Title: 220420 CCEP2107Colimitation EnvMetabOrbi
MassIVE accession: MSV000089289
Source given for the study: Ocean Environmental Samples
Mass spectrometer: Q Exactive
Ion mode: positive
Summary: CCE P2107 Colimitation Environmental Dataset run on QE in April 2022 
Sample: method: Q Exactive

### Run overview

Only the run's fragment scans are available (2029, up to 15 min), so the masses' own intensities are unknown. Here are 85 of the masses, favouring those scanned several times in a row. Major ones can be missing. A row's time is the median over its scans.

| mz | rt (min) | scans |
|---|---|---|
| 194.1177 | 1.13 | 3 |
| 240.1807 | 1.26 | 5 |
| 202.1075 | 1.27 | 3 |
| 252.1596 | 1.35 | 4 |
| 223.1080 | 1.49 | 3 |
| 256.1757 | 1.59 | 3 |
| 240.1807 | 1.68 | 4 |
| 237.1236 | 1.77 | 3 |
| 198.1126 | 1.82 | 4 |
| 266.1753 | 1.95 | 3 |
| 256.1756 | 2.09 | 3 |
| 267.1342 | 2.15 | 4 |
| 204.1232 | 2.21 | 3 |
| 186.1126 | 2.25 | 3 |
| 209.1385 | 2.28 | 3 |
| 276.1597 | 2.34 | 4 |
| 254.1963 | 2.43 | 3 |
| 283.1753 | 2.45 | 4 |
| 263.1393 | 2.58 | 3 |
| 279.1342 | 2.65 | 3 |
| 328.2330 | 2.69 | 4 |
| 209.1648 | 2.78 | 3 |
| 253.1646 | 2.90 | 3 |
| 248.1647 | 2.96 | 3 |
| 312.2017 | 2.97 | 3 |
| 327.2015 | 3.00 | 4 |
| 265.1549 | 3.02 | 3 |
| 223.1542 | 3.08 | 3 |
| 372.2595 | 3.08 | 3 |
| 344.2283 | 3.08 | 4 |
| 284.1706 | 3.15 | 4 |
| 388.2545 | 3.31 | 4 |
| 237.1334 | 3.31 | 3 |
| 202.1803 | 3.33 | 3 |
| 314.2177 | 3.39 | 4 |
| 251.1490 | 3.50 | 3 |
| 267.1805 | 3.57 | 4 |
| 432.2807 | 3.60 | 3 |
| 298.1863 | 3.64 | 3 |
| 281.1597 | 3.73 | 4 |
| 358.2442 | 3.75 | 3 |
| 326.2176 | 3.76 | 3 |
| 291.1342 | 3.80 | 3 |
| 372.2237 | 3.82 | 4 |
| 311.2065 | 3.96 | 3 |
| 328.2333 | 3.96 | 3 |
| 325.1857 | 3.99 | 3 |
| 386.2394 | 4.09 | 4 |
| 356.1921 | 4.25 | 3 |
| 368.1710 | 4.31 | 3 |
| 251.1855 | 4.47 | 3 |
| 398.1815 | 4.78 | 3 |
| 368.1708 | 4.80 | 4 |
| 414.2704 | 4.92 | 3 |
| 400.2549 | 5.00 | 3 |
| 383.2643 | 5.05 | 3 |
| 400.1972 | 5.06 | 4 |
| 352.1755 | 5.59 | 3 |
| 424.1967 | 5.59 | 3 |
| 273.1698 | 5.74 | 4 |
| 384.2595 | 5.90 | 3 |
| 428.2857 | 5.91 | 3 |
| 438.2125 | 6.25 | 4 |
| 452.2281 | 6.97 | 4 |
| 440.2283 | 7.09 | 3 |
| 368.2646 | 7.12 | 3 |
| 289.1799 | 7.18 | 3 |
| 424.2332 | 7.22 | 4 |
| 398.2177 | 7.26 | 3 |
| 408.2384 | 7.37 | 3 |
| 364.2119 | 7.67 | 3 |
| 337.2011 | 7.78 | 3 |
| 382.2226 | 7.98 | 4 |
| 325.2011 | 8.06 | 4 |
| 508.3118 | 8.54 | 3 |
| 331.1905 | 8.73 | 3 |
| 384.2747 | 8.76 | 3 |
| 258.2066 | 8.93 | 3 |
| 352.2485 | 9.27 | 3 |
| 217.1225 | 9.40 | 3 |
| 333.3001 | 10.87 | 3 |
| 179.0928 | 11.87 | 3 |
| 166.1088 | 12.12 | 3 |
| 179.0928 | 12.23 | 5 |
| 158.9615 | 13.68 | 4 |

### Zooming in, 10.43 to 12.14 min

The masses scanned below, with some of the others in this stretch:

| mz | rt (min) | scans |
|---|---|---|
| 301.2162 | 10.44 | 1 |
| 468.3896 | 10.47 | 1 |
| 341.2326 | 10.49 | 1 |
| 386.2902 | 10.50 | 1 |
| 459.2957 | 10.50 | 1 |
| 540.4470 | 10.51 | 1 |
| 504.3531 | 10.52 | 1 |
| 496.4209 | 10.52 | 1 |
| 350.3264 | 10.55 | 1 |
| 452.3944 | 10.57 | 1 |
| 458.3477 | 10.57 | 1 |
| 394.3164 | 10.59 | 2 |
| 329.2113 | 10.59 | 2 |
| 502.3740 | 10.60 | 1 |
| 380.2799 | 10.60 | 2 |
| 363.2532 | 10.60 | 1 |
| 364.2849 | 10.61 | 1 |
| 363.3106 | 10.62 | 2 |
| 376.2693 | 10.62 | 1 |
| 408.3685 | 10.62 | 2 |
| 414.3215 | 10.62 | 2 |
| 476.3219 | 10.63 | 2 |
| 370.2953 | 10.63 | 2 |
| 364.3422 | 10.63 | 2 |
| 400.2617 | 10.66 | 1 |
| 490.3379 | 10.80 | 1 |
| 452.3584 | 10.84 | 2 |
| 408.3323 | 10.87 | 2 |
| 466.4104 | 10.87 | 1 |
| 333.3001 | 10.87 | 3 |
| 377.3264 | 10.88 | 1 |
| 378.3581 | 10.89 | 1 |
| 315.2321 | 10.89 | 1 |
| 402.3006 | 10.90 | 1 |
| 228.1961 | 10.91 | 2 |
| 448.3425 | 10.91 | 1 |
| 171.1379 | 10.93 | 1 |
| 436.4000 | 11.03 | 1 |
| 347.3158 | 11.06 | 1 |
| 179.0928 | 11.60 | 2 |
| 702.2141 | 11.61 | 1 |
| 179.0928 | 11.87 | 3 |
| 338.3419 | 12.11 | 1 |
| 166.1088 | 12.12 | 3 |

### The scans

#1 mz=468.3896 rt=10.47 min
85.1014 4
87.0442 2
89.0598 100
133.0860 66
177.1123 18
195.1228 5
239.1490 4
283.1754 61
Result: C24H54NO7+; most likely C24H50O7 as [M+NH4]+. No structure assigned.
Peak assignments: 195.1228 C8H19O5+ | 239.1490 C10H23O6+ | 283.1754 C12H27O7+
Structure candidates for C24H50O7 [M+NH4]+, most likely first: Hexaethylene glycol monododecyl ether, CCCCCCCCCCCCOCCOCCOCCOCCOCCOCCO, p=29% | CCCCCCCCCCC(C)OCCOCCOCCOCCOCCOCCO (in silico), p=5% | other, p=66%

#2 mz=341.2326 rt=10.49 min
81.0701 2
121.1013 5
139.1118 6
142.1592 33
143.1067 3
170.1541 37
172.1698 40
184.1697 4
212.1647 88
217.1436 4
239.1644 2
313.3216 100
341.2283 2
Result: Ion formula probably C19H33O5+. A better scan would help confirm this. Much of the strong signal is not assigned to this ion.

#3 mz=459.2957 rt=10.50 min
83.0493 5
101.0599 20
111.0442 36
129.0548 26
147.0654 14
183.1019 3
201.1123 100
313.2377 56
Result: C24H43O8+; most likely C24H42O8 as [M+H]+. No structure assigned.
Peak assignments: 83.0493 C5H7O+ | 101.0599 C5H9O2+ | 111.0442 C6H7O2+ | 129.0548 C6H9O3+ | 147.0654 C6H11O4+ | 201.1123 C10H17O4+ | 313.2377 C18H33O4+

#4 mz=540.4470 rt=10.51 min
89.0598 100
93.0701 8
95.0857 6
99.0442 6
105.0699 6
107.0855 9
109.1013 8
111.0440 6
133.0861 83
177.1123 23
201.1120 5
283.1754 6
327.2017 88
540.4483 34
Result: Tentatively CCCCCCCCCCCCCCOCCOCCOCCOCCOCCOCCOCCO or a related isomer (C28H58O8, [M+NH4]+). Likely class: Organooxygen compounds.
Peak assignments: 93.0701 C7H9+ | 95.0857 C7H11+ | 99.0442 C5H7O2+ | 105.0699 C8H9+ | 107.0855 C8H11+ | 109.1013 C8H13+ | 111.0440 C6H7O2+ | 201.1120 C10H17O4+ | 283.1754 C12H27O7+ | 327.2017 C14H31O8+ | 540.4483 precursor
Structure candidates for C28H58O8 [M+NH4]+, most likely first: CCCCCCCCCCCCCCOCCOCCOCCOCCOCCOCCOCCO, p=34% | other, p=66%

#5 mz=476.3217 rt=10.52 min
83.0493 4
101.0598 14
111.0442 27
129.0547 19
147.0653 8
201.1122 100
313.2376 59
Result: Tentatively 9-[6-(8-carboxyoctoxy)-6-oxohexanoyl]oxynonanoic acid, O=C(O)CCCCCCCCOC(=O)CCCCC(=O)OCCCCCCCCC(=O)O or a related isomer (C24H42O8, [M+NH4]+).
Peak assignments: 101.0598 C5H9O2+ | 111.0442 C6H7O2+ | 129.0547 C6H9O3+ | 147.0653 C6H11O4+ | 201.1122 C10H17O4+ | 313.2376 C18H33O4+

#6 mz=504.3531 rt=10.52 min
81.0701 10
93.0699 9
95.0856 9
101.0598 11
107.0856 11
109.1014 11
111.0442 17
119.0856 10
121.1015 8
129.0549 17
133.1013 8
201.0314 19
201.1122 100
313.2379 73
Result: Formula candidates: C26H50NO8+ 0.81. If C26H50NO8+: peaks explained: 313.2379 C18H33O4+, 201.1122 C10H17O4+, 133.1013 C10H13+, 129.0549 C6H9O3+, 121.1015 C9H13+, 119.0856 C9H11+, 111.0442 C6H7O2+, 109.1014 C8H13+, 107.0856 C8H11+, 101.0598 C5H9O2+, 95.0856 C7H11+, 93.0699 C7H9+, 81.0701 C6H9+.

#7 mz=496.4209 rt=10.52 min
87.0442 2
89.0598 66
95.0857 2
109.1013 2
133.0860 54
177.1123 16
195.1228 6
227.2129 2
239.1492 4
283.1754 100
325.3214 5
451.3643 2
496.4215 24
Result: C26H58NO7+; most likely C26H54O7 as [M+NH4]+. No structure assigned.
Peak assignments: 195.1228 C8H19O5+ | 239.1492 C10H23O6+ | 283.1754 C12H27O7+ | 496.4215 precursor

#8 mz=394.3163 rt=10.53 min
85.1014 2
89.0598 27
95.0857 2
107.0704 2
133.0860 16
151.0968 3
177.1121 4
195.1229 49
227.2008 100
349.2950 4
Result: C20H44NO6+; most likely C20H40O6 as [M+NH4]+. No structure assigned. Much of the strong signal is not assigned to this ion.

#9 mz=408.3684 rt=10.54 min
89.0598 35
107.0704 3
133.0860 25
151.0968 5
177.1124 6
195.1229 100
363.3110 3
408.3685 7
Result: C22H50NO5+; most likely C22H46O5 as [M+NH4]+. No structure assigned.
Peak assignments: 151.0968 C6H15O4+ | 195.1229 C8H19O5+ | 408.3685 precursor
Structure candidates for C22H46O5 [M+NH4]+, most likely first: 2-[2-[2-(2-tetradecoxyethoxy)ethoxy]ethoxy]ethanol, CCCCCCCCCCCCCCOCCOCCOCCOCCO, p=30% | CCCCCCCCCCCCC(C)OCCOCCOCCOCCO (in silico), p=3% | other, p=67%

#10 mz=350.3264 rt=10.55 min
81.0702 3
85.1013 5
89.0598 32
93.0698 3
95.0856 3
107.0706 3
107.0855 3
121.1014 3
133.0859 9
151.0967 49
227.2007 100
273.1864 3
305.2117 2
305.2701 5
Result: C19H44NO4+; most likely C19H40O4 as [M+NH4]+. No structure assigned. Much of the strong signal is not assigned to this ion.

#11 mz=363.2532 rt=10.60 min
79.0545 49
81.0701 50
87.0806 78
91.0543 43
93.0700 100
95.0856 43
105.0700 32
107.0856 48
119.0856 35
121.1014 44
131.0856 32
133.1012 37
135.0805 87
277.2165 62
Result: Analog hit: 7-hydroxy-1,4a-dimethyl-9-oxo-7-propan-2-yl-2,3,4,4b,5,6,10,10a-octahydrophenanthrene-1-carboxylic acid | CC(C)C1(O)C=C2C(=O)CC3C(C)(C(=O)O)CCCC3(C)C2CC1 | [M+H]+ | delta +28.0313 | +C2H4. Ion C22H35O4+, neutral C22H34O4. Treat the relationship as a lead only.
Peak assignments: 79.0545 C6H7+ | 81.0701 C6H9+ | 87.0806 C5H11O+ | 91.0543 C7H7+ | 93.0700 C7H9+ | 95.0856 C7H11+ | 105.0700 C8H9+ | 107.0856 C8H11+ | 119.0856 C9H11+ | 121.1014 C9H13+ | 131.0856 C10H11+ | 133.1012 C10H13+ | 135.0805 C9H11O+

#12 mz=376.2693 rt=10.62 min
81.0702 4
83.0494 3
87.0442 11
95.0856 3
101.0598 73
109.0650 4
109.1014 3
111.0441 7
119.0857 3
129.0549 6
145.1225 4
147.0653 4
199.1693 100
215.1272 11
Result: Ion formula probably C19H38NO6+.
Peak assignments: 87.0442 C4H7O2+ | 101.0598 C5H9O2+ | 111.0441 C6H7O2+ | 129.0549 C6H9O3+ | 199.1693 C12H23O2+ | 215.1272 C11H19O4+

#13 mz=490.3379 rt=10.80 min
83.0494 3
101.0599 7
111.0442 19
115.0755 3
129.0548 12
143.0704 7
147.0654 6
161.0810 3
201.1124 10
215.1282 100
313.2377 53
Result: Composition C25H48NO8+; not identified further.
Peak assignments: 101.0599 C5H9O2+ | 111.0442 C6H7O2+ | 129.0548 C6H9O3+ | 143.0704 C7H11O3+ | 147.0654 C6H11O4+ | 201.1124 C10H17O4+ | 215.1282 C11H19O4+ | 313.2377 C18H33O4+

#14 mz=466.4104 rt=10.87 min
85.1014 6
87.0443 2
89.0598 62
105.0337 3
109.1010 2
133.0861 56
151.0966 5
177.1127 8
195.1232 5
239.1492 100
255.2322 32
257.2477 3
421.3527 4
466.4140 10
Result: C25H56NO6+; most likely C25H52O6 as [M+NH4]+. No structure assigned.
Peak assignments: 85.1014 C6H13+ | 151.0966 C6H15O4+ | 195.1232 C8H19O5+ | 239.1492 C10H23O6+ | 255.2322 C16H31O2+ | 421.3527 C23H49O6+ | 466.4140 precursor
Structure candidates for C25H52O6 [M+NH4]+, most likely first: CCCCCCCCCCCCCCCOCCOCCOCCOCCOCCO, p=44% | other, p=56%

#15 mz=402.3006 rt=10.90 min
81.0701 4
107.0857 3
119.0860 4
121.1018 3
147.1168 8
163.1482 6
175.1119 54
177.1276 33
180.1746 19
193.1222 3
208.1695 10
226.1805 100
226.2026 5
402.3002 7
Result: Ion formula probably C25H40NO3+.
Peak assignments: 147.1168 C11H15+ | 163.1482 C12H19+ | 175.1119 C12H15O+ | 177.1276 C12H17O+ | 180.1746 C12H22N+ | 208.1695 C13H22NO+ | 226.1805 C13H24NO2+ | 402.3002 precursor

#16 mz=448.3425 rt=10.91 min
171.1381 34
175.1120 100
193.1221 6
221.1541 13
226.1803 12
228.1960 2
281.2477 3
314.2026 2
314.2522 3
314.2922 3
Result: Ion formula probably C27H46NO4+.
Peak assignments: 171.1381 C10H19O2+ | 175.1120 C12H15O+ | 193.1221 C12H17O2+ | 221.1541 C14H21O2+ | 226.1803 C13H24NO2+

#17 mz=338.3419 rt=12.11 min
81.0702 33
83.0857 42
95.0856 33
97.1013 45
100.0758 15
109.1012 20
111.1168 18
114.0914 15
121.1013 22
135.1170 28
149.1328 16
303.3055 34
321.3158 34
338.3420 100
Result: Lipid FA 22:1 amide (C22H43NO, [M+H]+), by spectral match.
Peak assignments: 81.0702 C6H9+ | 83.0857 C6H11+ | 95.0856 C7H11+ | 97.1013 C7H13+ | 100.0758 C5H10NO+ | 109.1012 C8H13+ | 111.1168 C8H15+ | 114.0914 C6H12NO+ | 121.1013 C9H13+ | 135.1170 C10H15+ | 149.1328 C11H17+ | 303.3055 C22H39+ | 321.3158 C22H41O+ | 338.3420 precursor

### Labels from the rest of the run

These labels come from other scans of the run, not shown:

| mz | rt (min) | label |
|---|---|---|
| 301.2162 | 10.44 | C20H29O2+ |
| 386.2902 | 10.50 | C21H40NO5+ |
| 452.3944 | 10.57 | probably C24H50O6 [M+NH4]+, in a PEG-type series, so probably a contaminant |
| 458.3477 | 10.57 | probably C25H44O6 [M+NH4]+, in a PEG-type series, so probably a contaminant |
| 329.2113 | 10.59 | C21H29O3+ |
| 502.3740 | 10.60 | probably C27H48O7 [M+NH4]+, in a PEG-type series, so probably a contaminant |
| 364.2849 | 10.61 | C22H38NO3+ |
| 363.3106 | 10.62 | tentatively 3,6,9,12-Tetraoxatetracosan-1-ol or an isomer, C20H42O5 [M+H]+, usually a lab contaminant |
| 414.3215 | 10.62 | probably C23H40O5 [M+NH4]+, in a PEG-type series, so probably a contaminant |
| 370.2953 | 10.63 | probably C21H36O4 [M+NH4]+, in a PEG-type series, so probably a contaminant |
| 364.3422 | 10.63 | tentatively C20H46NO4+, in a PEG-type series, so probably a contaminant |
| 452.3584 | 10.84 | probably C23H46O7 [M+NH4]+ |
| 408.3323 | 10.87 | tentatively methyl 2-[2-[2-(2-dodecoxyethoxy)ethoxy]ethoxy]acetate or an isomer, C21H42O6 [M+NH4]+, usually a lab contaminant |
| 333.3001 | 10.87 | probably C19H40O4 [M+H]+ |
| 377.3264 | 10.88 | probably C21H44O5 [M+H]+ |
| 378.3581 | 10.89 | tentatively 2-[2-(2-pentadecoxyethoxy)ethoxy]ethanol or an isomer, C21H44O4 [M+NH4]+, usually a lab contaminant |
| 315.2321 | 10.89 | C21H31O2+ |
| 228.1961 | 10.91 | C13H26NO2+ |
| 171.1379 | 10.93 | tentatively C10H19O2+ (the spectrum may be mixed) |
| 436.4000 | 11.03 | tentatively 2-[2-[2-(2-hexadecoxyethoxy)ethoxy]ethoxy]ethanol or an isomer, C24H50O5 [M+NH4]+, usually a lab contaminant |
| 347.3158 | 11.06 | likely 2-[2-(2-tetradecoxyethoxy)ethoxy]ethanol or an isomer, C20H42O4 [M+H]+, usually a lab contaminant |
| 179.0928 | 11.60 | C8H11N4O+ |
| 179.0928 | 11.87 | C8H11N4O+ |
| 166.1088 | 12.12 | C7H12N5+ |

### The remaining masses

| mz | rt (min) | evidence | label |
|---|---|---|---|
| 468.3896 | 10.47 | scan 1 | probably C24H50O7 [M+NH4]+ |
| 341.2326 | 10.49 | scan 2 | tentatively C19H33O5+ (the spectrum may be mixed) |
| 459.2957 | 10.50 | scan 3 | probably C24H42O8 [M+H]+ |
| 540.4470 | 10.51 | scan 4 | tentatively CCCCCCCCCCCCCCOCCOCCOCCOCCOCCOCCOCCO or an isomer, C28H58O8 [M+NH4]+, usually a lab contaminant |
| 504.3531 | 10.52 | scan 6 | unassigned |
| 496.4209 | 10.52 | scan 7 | probably C26H54O7 [M+NH4]+, in a PEG-type series, so probably a contaminant |
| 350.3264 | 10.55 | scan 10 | probably C19H40O4 [M+NH4]+ (the spectrum may be mixed) |
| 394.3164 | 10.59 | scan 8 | probably C20H40O6 [M+NH4]+ (the spectrum may be mixed) |
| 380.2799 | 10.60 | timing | probably [M+NH4]+ of the molecule that gives 363.2532 (C22H34O4) |
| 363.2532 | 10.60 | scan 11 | probably C22H34O4 [M+H]+ |
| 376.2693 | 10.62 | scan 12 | tentatively C19H38NO6+ |
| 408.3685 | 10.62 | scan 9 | probably C22H46O5 [M+NH4]+, in a PEG-type series, so probably a contaminant |
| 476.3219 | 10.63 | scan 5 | tentatively 9-[6-(8-carboxyoctoxy)-6-oxohexanoyl]oxynonanoic acid or an isomer, C24H42O8 [M+NH4]+, usually a lab contaminant |
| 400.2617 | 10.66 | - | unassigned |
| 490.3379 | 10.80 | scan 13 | C25H48NO8+ |
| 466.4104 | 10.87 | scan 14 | probably C25H52O6 [M+NH4]+ |
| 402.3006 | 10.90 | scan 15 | tentatively C25H40NO3+ |
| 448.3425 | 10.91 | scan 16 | tentatively C27H46NO4+ |
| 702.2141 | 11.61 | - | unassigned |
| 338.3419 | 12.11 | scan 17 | putatively FA 22:1 amide, C22H43NO [M+H]+, usually a lab contaminant |

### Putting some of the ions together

- At 10.60 min, 2 masses probably come from one molecule, C22H34O4: 363.2532 [M+H]+ and 380.2799 [M+NH4]+.